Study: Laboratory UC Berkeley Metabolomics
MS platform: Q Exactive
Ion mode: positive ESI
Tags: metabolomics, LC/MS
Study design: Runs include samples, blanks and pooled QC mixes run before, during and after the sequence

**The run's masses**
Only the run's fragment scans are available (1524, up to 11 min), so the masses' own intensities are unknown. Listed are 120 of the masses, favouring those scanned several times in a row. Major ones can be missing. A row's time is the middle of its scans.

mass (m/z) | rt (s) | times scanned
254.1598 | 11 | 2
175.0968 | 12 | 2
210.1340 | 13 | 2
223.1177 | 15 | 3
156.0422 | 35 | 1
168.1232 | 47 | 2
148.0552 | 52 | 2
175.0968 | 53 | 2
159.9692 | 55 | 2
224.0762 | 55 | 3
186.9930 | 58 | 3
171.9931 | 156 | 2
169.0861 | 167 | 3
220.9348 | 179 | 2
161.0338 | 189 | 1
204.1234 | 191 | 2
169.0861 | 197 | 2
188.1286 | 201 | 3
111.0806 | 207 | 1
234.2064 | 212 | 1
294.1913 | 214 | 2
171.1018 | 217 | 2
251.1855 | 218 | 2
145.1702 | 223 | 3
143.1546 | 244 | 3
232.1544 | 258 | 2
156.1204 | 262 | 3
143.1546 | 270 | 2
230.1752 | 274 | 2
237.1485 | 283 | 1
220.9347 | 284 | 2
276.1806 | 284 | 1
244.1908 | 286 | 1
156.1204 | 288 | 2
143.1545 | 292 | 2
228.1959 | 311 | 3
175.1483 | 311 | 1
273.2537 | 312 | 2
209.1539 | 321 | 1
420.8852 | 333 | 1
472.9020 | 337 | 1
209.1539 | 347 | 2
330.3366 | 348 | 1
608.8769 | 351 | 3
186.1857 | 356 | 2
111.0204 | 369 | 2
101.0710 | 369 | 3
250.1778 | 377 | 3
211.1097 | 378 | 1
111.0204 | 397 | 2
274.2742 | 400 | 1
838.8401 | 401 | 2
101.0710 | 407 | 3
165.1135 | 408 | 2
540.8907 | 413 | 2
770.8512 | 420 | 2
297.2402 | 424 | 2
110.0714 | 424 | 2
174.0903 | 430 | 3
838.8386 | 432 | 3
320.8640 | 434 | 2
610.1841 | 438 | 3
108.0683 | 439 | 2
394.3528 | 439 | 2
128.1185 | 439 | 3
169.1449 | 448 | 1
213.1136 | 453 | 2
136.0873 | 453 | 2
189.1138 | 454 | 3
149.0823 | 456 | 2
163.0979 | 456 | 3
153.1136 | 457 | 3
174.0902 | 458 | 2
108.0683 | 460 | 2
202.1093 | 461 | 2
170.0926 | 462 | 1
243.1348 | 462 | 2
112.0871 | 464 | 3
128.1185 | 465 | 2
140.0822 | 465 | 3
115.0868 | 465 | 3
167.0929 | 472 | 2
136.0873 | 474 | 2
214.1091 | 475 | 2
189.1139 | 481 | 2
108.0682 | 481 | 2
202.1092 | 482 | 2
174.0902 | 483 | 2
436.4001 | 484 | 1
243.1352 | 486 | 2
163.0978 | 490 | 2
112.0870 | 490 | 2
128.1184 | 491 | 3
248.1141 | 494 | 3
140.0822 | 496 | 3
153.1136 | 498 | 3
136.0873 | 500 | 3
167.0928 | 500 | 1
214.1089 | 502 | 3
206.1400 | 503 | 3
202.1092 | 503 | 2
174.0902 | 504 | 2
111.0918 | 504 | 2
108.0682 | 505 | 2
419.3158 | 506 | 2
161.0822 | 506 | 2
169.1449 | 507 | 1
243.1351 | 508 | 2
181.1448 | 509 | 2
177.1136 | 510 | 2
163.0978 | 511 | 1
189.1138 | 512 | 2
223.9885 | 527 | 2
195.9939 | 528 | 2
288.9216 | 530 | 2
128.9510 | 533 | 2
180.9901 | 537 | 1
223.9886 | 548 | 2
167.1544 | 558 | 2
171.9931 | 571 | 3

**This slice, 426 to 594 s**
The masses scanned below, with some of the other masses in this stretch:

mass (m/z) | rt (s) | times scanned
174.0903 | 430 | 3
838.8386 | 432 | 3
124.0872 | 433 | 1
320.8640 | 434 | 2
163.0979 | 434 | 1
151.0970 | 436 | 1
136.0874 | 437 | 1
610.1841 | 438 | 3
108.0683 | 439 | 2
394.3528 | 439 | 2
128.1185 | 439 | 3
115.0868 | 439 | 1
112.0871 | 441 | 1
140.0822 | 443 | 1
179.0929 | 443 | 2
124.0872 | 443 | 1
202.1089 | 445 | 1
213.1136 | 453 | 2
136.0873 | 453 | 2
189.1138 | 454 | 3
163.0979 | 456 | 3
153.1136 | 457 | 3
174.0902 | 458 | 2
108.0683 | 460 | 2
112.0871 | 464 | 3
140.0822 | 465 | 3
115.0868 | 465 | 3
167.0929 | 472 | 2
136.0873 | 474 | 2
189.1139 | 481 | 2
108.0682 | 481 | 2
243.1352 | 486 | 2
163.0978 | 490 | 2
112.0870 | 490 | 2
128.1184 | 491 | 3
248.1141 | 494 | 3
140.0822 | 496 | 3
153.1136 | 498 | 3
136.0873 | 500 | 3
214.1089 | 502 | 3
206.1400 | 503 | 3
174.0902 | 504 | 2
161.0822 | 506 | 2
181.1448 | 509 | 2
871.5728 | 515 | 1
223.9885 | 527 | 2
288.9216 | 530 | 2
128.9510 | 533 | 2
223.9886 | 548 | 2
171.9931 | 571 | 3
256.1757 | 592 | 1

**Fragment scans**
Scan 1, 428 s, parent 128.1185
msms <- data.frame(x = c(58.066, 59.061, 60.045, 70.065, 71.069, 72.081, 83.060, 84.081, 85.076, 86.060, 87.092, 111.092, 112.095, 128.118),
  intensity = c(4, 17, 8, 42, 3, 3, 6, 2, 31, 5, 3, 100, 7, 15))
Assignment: Ion formula C6H14N3+; adduct and structure open.
Candidates for C6H13N3 [M+H]+, with the chance of each: 2-(2-methyl-4,5-dihydroimidazol-1-yl)ethanamine, CC1=NCCN1CCN, p=0.10 | other, p=0.90
Assigned peaks: 128.118 precursor | 111.092 C6H11N2+ loss of NH3 | 85.076 C4H9N2+ loss of C2H5N | 83.060 C4H7N2+ loss of C2H7N | 70.065 C4H8N+ loss of C2H6N2 | 59.061 C2H7N2+ loss of C4H7N | 58.066 C3H8N+ loss of C3H6N2

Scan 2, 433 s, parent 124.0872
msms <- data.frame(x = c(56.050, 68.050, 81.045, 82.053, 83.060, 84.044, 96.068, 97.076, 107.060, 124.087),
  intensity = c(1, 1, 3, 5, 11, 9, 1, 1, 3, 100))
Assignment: Ion formula C6H10N3+; adduct and structure open.
Assigned peaks: 124.087 precursor | 107.060 C6H7N2+ loss of NH3 | 97.076 C5H9N2+ loss of HCN | 83.060 C4H7N2+ loss of C2H3N | 81.045 C4H5N2+ loss of C2H5N | 68.050 C4H6N+ loss of C2H4N2 | 56.050 C3H6N+ loss of C3H4N2

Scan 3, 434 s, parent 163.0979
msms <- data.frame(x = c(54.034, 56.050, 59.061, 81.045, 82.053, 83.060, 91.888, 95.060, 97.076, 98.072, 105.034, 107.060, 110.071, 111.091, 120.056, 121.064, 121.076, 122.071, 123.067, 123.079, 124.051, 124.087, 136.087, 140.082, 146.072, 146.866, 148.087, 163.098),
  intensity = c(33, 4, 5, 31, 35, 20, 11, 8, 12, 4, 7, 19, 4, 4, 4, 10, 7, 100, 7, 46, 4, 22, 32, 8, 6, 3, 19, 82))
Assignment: Ion formula C8H11N4+; adduct and structure open.
Assigned peaks: 163.098 precursor | 146.072 C8H8N3+ loss of NH3 | 136.087 C7H10N3+ loss of HCN | 124.087 C6H10N3+ loss of C2HN | 123.079 C6H9N3+• | 123.067 C5H7N4+ loss of C3H4 | 122.071 C6H8N3+ loss of C2H3N | 121.076 C7H9N2+ loss of CH2N2 | 110.071 C5H8N3+ loss of C3H3N | 107.060 C6H7N2+ loss of C2H4N2 | 97.076 C5H9N2+ loss of C3H2N2 | 95.060 C5H7N2+ loss of C3H4N2 | 83.060 C4H7N2+ loss of C4H4N2 | 81.045 C4H5N2+ loss of C4H6N2 | 59.061 C2H7N2+ loss of C6H4N2 | 56.050 C3H6N+ loss of C5H5N3 | 54.034 C3H4N+ loss of C5H7N3

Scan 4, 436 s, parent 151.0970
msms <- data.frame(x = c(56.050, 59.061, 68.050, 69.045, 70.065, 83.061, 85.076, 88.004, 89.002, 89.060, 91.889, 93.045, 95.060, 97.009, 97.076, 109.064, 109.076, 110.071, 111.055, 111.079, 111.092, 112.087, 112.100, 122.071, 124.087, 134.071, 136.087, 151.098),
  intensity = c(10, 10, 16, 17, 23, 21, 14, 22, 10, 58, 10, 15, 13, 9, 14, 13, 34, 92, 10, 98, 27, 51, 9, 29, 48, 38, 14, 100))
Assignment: Ion formula C7H11N4+; adduct and structure open.
Assigned peaks: 151.098 precursor | 134.071 C7H8N3+ loss of NH3 | 124.087 C6H10N3+ loss of HCN | 122.071 C6H8N3+ loss of CH3N | 112.087 C5H10N3+ loss of C2HN | 111.092 C6H11N2+ loss of CN2 | 110.071 C5H8N3+ loss of C2H3N | 109.076 C6H9N2+ loss of CH2N2 | 109.064 C5H7N3+• | 97.076 C5H9N2+ loss of C2H2N2 | 95.060 C5H7N2+ loss of C2H4N2 | 93.045 C5H5N2+ loss of C2H6N2 | 85.076 C4H9N2+ loss of C3H2N2 | 83.061 C4H7N2+ loss of C3H4N2 | 70.065 C4H8N+ loss of C3H3N3 | 69.045 C3H5N2+ loss of C4H6N2 | 68.050 C4H6N+ loss of C3H5N3 | 59.061 C2H7N2+ loss of C5H4N2 | 56.050 C3H6N+ loss of C4H5N3

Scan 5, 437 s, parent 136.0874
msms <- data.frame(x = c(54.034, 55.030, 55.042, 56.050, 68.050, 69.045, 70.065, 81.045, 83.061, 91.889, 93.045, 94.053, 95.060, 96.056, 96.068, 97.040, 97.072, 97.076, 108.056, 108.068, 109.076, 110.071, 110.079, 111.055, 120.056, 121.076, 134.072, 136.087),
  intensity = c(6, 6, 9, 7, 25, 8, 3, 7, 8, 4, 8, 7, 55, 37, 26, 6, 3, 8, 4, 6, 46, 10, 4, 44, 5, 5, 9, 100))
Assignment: Ion formula C7H10N3+; adduct and structure open.
Assigned peaks: 136.087 precursor | 120.056 C6H6N3+ loss of CH4 | 110.071 C5H8N3+ loss of C2H2 | 109.076 C6H9N2+ loss of HCN | 108.068 C6H8N2+• | 108.056 C5H6N3+ loss of C2H4 | 97.076 C5H9N2+ loss of C2HN | 96.056 C4H6N3+ loss of C3H4 | 95.060 C5H7N2+ loss of C2H3N | 94.053 C5H6N2+• | 93.045 C5H5N2+ loss of C2H5N | 83.061 C4H7N2+ loss of C3H3N | 81.045 C4H5N2+ loss of C3H5N | 70.065 C4H8N+ loss of C3H2N2 | 69.045 C3H5N2+ loss of C4H5N | 68.050 C4H6N+ loss of C3H4N2 | 56.050 C3H6N+ loss of C4H4N2 | 55.030 C2H3N2+ loss of C5H7N | 54.034 C3H4N+ loss of C4H6N2

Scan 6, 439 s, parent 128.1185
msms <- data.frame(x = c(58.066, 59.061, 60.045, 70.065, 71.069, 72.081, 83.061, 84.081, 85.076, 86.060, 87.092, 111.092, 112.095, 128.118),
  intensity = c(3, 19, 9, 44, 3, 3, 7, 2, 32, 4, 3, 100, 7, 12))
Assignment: Ion formula C6H14N3+; adduct and structure open.
Candidates for C6H13N3 [M+H]+, with the chance of each: 2-(2-methyl-4,5-dihydroimidazol-1-yl)ethanamine, CC1=NCCN1CCN, p=0.10 | other, p=0.90
Assigned peaks: 128.118 precursor | 111.092 C6H11N2+ loss of NH3 | 85.076 C4H9N2+ loss of C2H5N | 83.061 C4H7N2+ loss of C2H7N | 70.065 C4H8N+ loss of C2H6N2 | 59.061 C2H7N2+ loss of C4H7N

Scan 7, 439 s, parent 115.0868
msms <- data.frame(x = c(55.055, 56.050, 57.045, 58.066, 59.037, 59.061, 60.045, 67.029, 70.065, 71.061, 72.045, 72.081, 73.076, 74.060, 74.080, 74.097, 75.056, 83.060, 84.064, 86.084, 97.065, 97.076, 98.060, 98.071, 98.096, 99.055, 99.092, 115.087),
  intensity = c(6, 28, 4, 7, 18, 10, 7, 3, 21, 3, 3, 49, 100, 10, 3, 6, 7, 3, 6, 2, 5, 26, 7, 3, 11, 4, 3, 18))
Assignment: C5H11N2O+; most likely C5H10N2O as [M+H]+. No structure assigned.
Assigned peaks: 115.087 precursor | 98.060 C5H8NO+ loss of NH3 | 97.076 C5H9N2+ loss of H2O | 75.056 C2H7N2O+ loss of C3H4 | 74.060 C3H8NO+ loss of C2H3N | 73.076 C3H9N2+ loss of C2H2O | 72.081 C4H10N+ loss of HNCO | 70.065 C4H8N+ loss of CH3NO | 60.045 C2H6NO+ loss of C3H5N | 59.061 C2H7N2+ loss of C3H4O | 58.066 C3H8N+ loss of C2H3NO | 56.050 C3H6N+ loss of C2H5NO | 55.055 C4H7+ loss of CH4N2O

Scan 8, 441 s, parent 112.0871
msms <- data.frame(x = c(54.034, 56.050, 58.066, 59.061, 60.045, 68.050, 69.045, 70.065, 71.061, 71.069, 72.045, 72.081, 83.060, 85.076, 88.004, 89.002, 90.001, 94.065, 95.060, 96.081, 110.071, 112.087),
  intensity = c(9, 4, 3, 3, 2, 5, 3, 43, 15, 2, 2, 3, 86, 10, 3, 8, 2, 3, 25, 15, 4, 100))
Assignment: Ion formula C5H10N3+; adduct and structure open.
Assigned peaks: 112.087 precursor | 95.060 C5H7N2+ loss of NH3 | 85.076 C4H9N2+ loss of HCN | 83.060 C4H7N2+ loss of CH3N | 71.061 C3H7N2+ loss of C2H3N | 70.065 C4H8N+ loss of CH2N2 | 68.050 C4H6N+ loss of CH4N2 | 56.050 C3H6N+ loss of C2H4N2 | 54.034 C3H4N+ loss of C2H6N2

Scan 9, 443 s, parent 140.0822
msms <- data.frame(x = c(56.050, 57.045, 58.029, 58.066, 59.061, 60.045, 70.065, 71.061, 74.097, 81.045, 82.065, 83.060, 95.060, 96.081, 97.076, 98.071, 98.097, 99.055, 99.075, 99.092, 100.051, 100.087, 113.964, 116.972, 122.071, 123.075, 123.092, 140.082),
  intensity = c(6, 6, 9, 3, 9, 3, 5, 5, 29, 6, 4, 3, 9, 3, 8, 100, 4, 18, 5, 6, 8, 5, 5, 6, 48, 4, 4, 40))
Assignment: C6H10N3O+; most likely C6H9N3O as [M+H]+. No structure assigned.
Assigned peaks: 140.082 precursor | 122.071 C6H8N3+ loss of H2O | 100.051 C3H6N3O+ loss of C3H4 | 99.055 C4H7N2O+ loss of C2H3N | 98.071 C4H8N3+ loss of C2H2O | 97.076 C5H9N2+ loss of HNCO | 95.060 C5H7N2+ loss of CH3NO | 82.065 C5H8N+ loss of CH2N2O | 81.045 C4H5N2+ loss of C2H5NO | 71.061 C3H7N2+ loss of C3H3NO | 70.065 C4H8N+ loss of C2H2N2O | 59.061 C2H7N2+ loss of C4H3NO | 58.029 C2H4NO+ loss of C4H6N2 | 57.045 C2H5N2+ loss of C4H5NO | 56.050 C3H6N+ loss of C3H4N2O

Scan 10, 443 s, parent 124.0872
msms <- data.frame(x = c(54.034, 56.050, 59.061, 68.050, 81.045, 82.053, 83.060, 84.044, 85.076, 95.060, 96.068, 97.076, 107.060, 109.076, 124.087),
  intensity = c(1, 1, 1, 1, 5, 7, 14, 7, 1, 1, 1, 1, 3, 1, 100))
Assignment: Ion formula C6H10N3+; adduct and structure open.
Assigned peaks: 124.087 precursor | 107.060 C6H7N2+ loss of NH3 | 97.076 C5H9N2+ loss of HCN | 95.060 C5H7N2+ loss of CH3N | 85.076 C4H9N2+ loss of C2HN | 83.060 C4H7N2+ loss of C2H3N | 81.045 C4H5N2+ loss of C2H5N | 68.050 C4H6N+ loss of C2H4N2 | 59.061 C2H7N2+ loss of C4H3N | 56.050 C3H6N+ loss of C3H4N2 | 54.034 C3H4N+ loss of C3H6N2

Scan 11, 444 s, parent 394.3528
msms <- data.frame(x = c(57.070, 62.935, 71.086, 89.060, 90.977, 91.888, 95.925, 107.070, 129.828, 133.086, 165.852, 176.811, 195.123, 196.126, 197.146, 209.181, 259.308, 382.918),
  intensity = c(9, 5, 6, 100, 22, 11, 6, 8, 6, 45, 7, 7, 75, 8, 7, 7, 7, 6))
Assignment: C21H48NO5+; most likely C21H44O5 as [M+NH4]+. No structure assigned. Likely class: Organooxygen compounds.
Candidates for C21H44O5 [M+NH4]+, with the chance of each: 2-[2-[2-(2-tridecoxyethoxy)ethoxy]ethoxy]ethanol, CCCCCCCCCCCCCOCCOCCOCCOCCO, p=0.13 | 2-[2-[2-(2-tridecan-7-yloxyethoxy)ethoxy]ethoxy]ethanol, CCCCCCC(CCCCCC)OCCOCCOCCOCCO, p=0.06 | CCCCCCCCCCCC(C)OCCOCCOCCOCCO (in silico), p=0.04 | other, p=0.77
Assigned peaks: 195.123 C8H19O5+ loss of C13H29N | 107.070 C4H11O3+ | 71.086 C5H11+ | 57.070 C4H9+

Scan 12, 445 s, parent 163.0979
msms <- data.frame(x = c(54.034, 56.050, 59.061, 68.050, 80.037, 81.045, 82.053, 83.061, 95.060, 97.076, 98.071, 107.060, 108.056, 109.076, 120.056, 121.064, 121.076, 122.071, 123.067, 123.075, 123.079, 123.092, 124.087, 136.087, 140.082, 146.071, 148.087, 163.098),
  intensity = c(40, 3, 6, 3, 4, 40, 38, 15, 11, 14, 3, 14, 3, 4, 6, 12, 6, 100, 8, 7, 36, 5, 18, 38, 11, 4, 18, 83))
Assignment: Ion formula C8H11N4+; adduct and structure open.
Assigned peaks: 163.098 precursor | 136.087 C7H10N3+ loss of HCN | 124.087 C6H10N3+ loss of C2HN | 123.092 C7H11N2+ loss of CN2 | 123.079 C6H9N3+• | 123.067 C5H7N4+ loss of C3H4 | 122.071 C6H8N3+ loss of C2H3N | 121.076 C7H9N2+ loss of CH2N2 | 121.064 C6H7N3+• | 120.056 C6H6N3+ loss of C2H5N | 107.060 C6H7N2+ loss of C2H4N2 | 97.076 C5H9N2+ loss of C3H2N2 | 95.060 C5H7N2+ loss of C3H4N2 | 83.061 C4H7N2+ loss of C4H4N2 | 81.045 C4H5N2+ loss of C4H6N2 | 59.061 C2H7N2+ loss of C6H4N2 | 54.034 C3H4N+ loss of C5H7N3

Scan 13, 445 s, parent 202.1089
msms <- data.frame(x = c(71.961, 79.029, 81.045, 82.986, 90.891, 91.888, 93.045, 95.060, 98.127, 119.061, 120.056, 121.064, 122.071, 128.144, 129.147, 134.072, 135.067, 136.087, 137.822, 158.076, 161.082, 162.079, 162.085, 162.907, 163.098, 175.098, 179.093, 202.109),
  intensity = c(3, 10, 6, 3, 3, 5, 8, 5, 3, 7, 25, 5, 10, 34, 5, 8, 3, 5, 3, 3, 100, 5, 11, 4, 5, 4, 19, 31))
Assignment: Ion formula C10H12N5+; adduct and structure open.
Assigned peaks: 202.109 precursor | 163.098 C8H11N4+ loss of C2HN | 161.082 C8H9N4+ loss of C2H3N | 136.087 C7H10N3+ loss of C3H2N2 | 134.072 C7H8N3+ loss of C3H4N2 | 122.071 C6H8N3+ loss of C4H4N2 | 120.056 C6H6N3+ loss of C4H6N2 | 119.061 C7H7N2+ loss of C3H5N3 | 95.060 C5H7N2+ loss of C5H5N3 | 93.045 C5H5N2+ loss of C5H7N3 | 81.045 C4H5N2+ loss of C6H7N3 | 79.029 C4H3N2+ loss of C6H9N3

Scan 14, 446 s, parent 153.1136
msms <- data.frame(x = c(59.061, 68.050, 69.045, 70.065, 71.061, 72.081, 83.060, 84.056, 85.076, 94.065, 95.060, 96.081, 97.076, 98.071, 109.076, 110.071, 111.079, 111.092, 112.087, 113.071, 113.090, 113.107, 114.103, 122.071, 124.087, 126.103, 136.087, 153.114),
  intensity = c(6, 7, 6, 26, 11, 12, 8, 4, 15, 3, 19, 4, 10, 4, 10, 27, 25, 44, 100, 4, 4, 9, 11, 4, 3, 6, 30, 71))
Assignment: Ion formula C7H13N4+; adduct and structure open.
Assigned peaks: 153.114 precursor | 136.087 C7H10N3+ loss of NH3 | 126.103 C6H12N3+ loss of HCN | 114.103 C5H12N3+ loss of C2HN | 113.107 C6H13N2+ loss of CN2 | 112.087 C5H10N3+ loss of C2H3N | 111.092 C6H11N2+ loss of CH2N2 | 110.071 C5H8N3+ loss of C2H5N | 109.076 C6H9N2+ loss of CH4N2 | 97.076 C5H9N2+ loss of C2H4N2 | 95.060 C5H7N2+ loss of C2H6N2 | 85.076 C4H9N2+ loss of C3H4N2 | 83.060 C4H7N2+ loss of C3H6N2 | 72.081 C4H10N+ loss of C3H3N3 | 71.061 C3H7N2+ loss of C4H6N2 | 70.065 C4H8N+ loss of C3H5N3 | 69.045 C3H5N2+ loss of C4H8N2 | 68.050 C4H6N+ loss of C3H7N3 | 59.061 C2H7N2+ loss of C5H6N2

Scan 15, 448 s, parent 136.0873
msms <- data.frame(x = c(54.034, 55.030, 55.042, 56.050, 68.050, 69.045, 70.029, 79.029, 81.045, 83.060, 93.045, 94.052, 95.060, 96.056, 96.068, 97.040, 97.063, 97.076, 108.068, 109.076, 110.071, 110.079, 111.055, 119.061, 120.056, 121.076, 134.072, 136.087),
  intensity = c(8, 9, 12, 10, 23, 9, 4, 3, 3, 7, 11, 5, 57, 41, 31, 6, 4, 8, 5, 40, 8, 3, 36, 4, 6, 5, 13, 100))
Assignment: Ion formula C7H10N3+; adduct and structure open.
Assigned peaks: 136.087 precursor | 120.056 C6H6N3+ loss of CH4 | 119.061 C7H7N2+ loss of NH3 | 110.071 C5H8N3+ loss of C2H2 | 109.076 C6H9N2+ loss of HCN | 97.076 C5H9N2+ loss of C2HN | 96.056 C4H6N3+ loss of C3H4 | 95.060 C5H7N2+ loss of C2H3N | 93.045 C5H5N2+ loss of C2H5N | 83.060 C4H7N2+ loss of C3H3N | 81.045 C4H5N2+ loss of C3H5N | 79.029 C4H3N2+ loss of C3H7N | 69.045 C3H5N2+ loss of C4H5N | 68.050 C4H6N+ loss of C3H4N2 | 56.050 C3H6N+ loss of C4H4N2 | 55.030 C2H3N2+ loss of C5H7N | 54.034 C3H4N+ loss of C4H6N2

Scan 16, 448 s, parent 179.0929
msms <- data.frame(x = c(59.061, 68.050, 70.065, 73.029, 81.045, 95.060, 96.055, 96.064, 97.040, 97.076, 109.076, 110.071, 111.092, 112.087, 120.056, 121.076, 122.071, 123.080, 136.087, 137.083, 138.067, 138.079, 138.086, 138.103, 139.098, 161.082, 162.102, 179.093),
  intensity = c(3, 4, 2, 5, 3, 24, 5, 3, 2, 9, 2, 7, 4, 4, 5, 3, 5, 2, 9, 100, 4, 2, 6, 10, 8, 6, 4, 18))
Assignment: Ion formula C8H11N4O+; adduct and structure open.
Assigned peaks: 179.093 precursor | 161.082 C8H9N4+ loss of H2O | 138.067 C6H8N3O+ loss of C2H3N | 137.083 C6H9N4+ loss of C2H2O | 136.087 C7H10N3+ loss of HNCO | 122.071 C6H8N3+ loss of C2H3NO | 120.056 C6H6N3+ loss of C2H5NO | 110.071 C5H8N3+ loss of C3H3NO | 97.076 C5H9N2+ loss of C3H2N2O | 96.055 C4H6N3+ loss of C4H5NO | 95.060 C5H7N2+ loss of C3H4N2O | 68.050 C4H6N+ loss of C4H5N3O

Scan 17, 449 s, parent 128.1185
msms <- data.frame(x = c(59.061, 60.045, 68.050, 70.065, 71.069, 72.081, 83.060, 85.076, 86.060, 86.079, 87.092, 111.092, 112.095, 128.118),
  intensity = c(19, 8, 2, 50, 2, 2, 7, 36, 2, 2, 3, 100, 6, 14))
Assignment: Ion formula C6H14N3+; adduct and structure open.
Candidates for C6H13N3 [M+H]+, with the chance of each: 2-(2-methyl-4,5-dihydroimidazol-1-yl)ethanamine, CC1=NCCN1CCN, p=0.10 | other, p=0.90
Assigned peaks: 128.118 precursor | 111.092 C6H11N2+ loss of NH3 | 85.076 C4H9N2+ loss of C2H5N | 83.060 C4H7N2+ loss of C2H7N | 70.065 C4H8N+ loss of C2H6N2 | 59.061 C2H7N2+ loss of C4H7N

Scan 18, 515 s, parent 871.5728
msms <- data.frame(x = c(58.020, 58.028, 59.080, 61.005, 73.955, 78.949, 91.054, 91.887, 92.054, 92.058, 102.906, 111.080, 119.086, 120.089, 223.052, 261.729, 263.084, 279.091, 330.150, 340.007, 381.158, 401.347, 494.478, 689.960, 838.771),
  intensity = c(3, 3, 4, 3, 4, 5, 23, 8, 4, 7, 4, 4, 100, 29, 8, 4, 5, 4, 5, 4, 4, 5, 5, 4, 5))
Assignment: By mass alone: 119.086 C9H11+, 91.054 C7H7+. Often a marker: 91.054 (benzyl or tropylium); isomers are possible. Formula: undetermined. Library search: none.

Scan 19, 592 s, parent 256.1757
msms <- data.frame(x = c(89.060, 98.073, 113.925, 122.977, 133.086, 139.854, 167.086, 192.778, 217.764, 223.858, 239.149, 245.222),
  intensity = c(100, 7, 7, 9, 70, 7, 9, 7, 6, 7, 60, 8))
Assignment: Likely pentaethylene glycol, OCCOCCOCCOCCOCCO (C10H22O6, [M+NH4]+).
Candidates for C10H22O6 [M+NH4]+, with the chance of each: pentaethylene glycol, OCCOCCOCCOCCOCCO, p=0.88 | other, p=0.12
Assigned peaks: 239.149 C10H23O6+ loss of NH3 | 133.086 C6H13O3+ (*CCOCCOCCO) | 89.060 C4H9O2+ (*CCOCCO)

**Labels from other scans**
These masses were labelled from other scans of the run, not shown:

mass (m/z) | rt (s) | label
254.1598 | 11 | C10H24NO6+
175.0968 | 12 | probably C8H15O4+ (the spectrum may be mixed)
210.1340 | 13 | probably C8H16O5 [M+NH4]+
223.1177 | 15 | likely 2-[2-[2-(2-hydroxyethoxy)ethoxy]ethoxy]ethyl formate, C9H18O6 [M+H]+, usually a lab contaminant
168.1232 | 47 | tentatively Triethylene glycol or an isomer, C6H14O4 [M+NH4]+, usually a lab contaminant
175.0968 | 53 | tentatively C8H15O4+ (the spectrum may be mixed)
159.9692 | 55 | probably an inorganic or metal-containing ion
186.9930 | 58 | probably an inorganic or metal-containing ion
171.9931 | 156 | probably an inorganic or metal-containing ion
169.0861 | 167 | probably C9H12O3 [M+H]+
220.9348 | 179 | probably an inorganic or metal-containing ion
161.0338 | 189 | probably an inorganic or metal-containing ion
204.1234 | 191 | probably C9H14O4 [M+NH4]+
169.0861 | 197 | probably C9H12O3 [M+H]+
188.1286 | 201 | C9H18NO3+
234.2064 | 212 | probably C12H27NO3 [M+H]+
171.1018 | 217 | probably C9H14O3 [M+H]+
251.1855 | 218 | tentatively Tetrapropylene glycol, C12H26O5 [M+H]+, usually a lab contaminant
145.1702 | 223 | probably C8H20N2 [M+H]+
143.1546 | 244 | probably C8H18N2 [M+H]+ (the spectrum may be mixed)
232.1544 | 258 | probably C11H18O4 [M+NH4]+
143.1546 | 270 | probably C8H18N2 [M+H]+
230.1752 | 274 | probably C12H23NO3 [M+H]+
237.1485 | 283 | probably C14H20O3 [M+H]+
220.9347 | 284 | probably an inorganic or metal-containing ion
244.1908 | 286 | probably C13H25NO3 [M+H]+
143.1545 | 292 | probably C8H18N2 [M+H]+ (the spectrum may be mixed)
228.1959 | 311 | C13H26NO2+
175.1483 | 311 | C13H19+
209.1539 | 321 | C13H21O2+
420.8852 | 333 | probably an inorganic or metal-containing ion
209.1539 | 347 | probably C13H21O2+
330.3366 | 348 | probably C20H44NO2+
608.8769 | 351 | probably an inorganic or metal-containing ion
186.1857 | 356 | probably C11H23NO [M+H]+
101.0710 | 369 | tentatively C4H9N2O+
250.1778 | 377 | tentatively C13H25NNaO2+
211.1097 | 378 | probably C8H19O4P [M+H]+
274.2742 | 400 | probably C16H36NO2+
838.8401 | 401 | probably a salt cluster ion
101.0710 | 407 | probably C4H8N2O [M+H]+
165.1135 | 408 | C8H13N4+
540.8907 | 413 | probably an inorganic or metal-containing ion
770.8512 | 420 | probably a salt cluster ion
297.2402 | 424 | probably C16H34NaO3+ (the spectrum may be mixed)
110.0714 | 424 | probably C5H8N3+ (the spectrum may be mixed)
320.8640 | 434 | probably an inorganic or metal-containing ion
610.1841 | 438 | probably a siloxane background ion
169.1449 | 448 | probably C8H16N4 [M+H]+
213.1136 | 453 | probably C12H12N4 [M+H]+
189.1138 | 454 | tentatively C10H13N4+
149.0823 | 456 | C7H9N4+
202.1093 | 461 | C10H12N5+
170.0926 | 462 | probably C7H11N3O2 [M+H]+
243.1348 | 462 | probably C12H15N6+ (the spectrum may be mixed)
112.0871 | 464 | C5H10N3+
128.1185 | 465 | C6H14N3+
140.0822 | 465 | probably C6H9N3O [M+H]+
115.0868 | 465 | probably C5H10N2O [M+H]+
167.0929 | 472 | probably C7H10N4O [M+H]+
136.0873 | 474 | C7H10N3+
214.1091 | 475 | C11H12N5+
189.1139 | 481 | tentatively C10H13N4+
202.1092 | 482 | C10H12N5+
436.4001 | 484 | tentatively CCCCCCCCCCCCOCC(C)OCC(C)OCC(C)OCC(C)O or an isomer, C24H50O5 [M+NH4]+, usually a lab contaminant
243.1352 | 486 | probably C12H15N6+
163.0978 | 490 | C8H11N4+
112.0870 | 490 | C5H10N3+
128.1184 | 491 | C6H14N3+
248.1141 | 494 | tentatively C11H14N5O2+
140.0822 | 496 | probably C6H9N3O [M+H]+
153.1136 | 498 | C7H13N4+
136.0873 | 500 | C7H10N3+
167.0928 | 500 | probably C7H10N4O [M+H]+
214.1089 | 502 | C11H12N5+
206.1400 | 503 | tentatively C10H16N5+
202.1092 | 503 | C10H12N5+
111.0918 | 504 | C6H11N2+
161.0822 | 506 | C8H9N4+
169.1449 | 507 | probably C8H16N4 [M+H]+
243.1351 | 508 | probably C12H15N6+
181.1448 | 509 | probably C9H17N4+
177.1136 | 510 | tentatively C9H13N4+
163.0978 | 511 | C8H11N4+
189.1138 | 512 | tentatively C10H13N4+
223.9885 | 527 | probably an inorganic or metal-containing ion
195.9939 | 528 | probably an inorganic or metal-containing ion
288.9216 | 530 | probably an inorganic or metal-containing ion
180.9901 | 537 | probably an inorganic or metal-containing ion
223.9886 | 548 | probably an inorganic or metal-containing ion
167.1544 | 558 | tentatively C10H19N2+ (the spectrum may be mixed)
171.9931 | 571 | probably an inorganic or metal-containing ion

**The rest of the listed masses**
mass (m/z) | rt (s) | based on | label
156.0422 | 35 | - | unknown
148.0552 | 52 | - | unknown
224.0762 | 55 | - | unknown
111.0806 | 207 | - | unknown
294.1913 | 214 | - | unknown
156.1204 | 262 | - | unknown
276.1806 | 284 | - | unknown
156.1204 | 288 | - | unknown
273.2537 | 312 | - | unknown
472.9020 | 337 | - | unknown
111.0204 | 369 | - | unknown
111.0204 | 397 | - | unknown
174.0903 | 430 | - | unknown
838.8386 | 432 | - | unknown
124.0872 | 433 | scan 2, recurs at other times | C6H10N3+ (perhaps background, or a peak's tail)
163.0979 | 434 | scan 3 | C8H11N4+
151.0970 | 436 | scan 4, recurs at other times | C7H11N4+ (perhaps background, or a peak's tail)
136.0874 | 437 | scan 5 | C7H10N3+
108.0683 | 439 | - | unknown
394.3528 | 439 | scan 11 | probably C21H44O5 [M+NH4]+, in a PEG-type series, so probably a contaminant
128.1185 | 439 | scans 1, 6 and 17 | C6H14N3+
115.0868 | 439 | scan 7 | probably C5H10N2O [M+H]+
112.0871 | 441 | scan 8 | C5H10N3+
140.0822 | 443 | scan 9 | probably C6H9N3O [M+H]+
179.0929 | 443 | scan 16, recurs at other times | C8H11N4O+ (perhaps background, or a peak's tail)
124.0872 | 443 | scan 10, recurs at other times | C6H10N3+ (perhaps background, or a peak's tail)
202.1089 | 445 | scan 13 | C10H12N5+
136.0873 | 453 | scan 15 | C7H10N3+
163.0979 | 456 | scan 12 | C8H11N4+
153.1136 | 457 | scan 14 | C7H13N4+
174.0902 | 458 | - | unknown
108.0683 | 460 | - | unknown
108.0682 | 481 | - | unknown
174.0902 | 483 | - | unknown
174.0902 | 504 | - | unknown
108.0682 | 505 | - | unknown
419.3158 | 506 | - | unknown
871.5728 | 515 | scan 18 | unknown
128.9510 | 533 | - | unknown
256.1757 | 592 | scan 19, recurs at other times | likely pentaethylene glycol, C10H22O6 [M+NH4]+, usually a lab contaminant (perhaps background, or a peak's tail)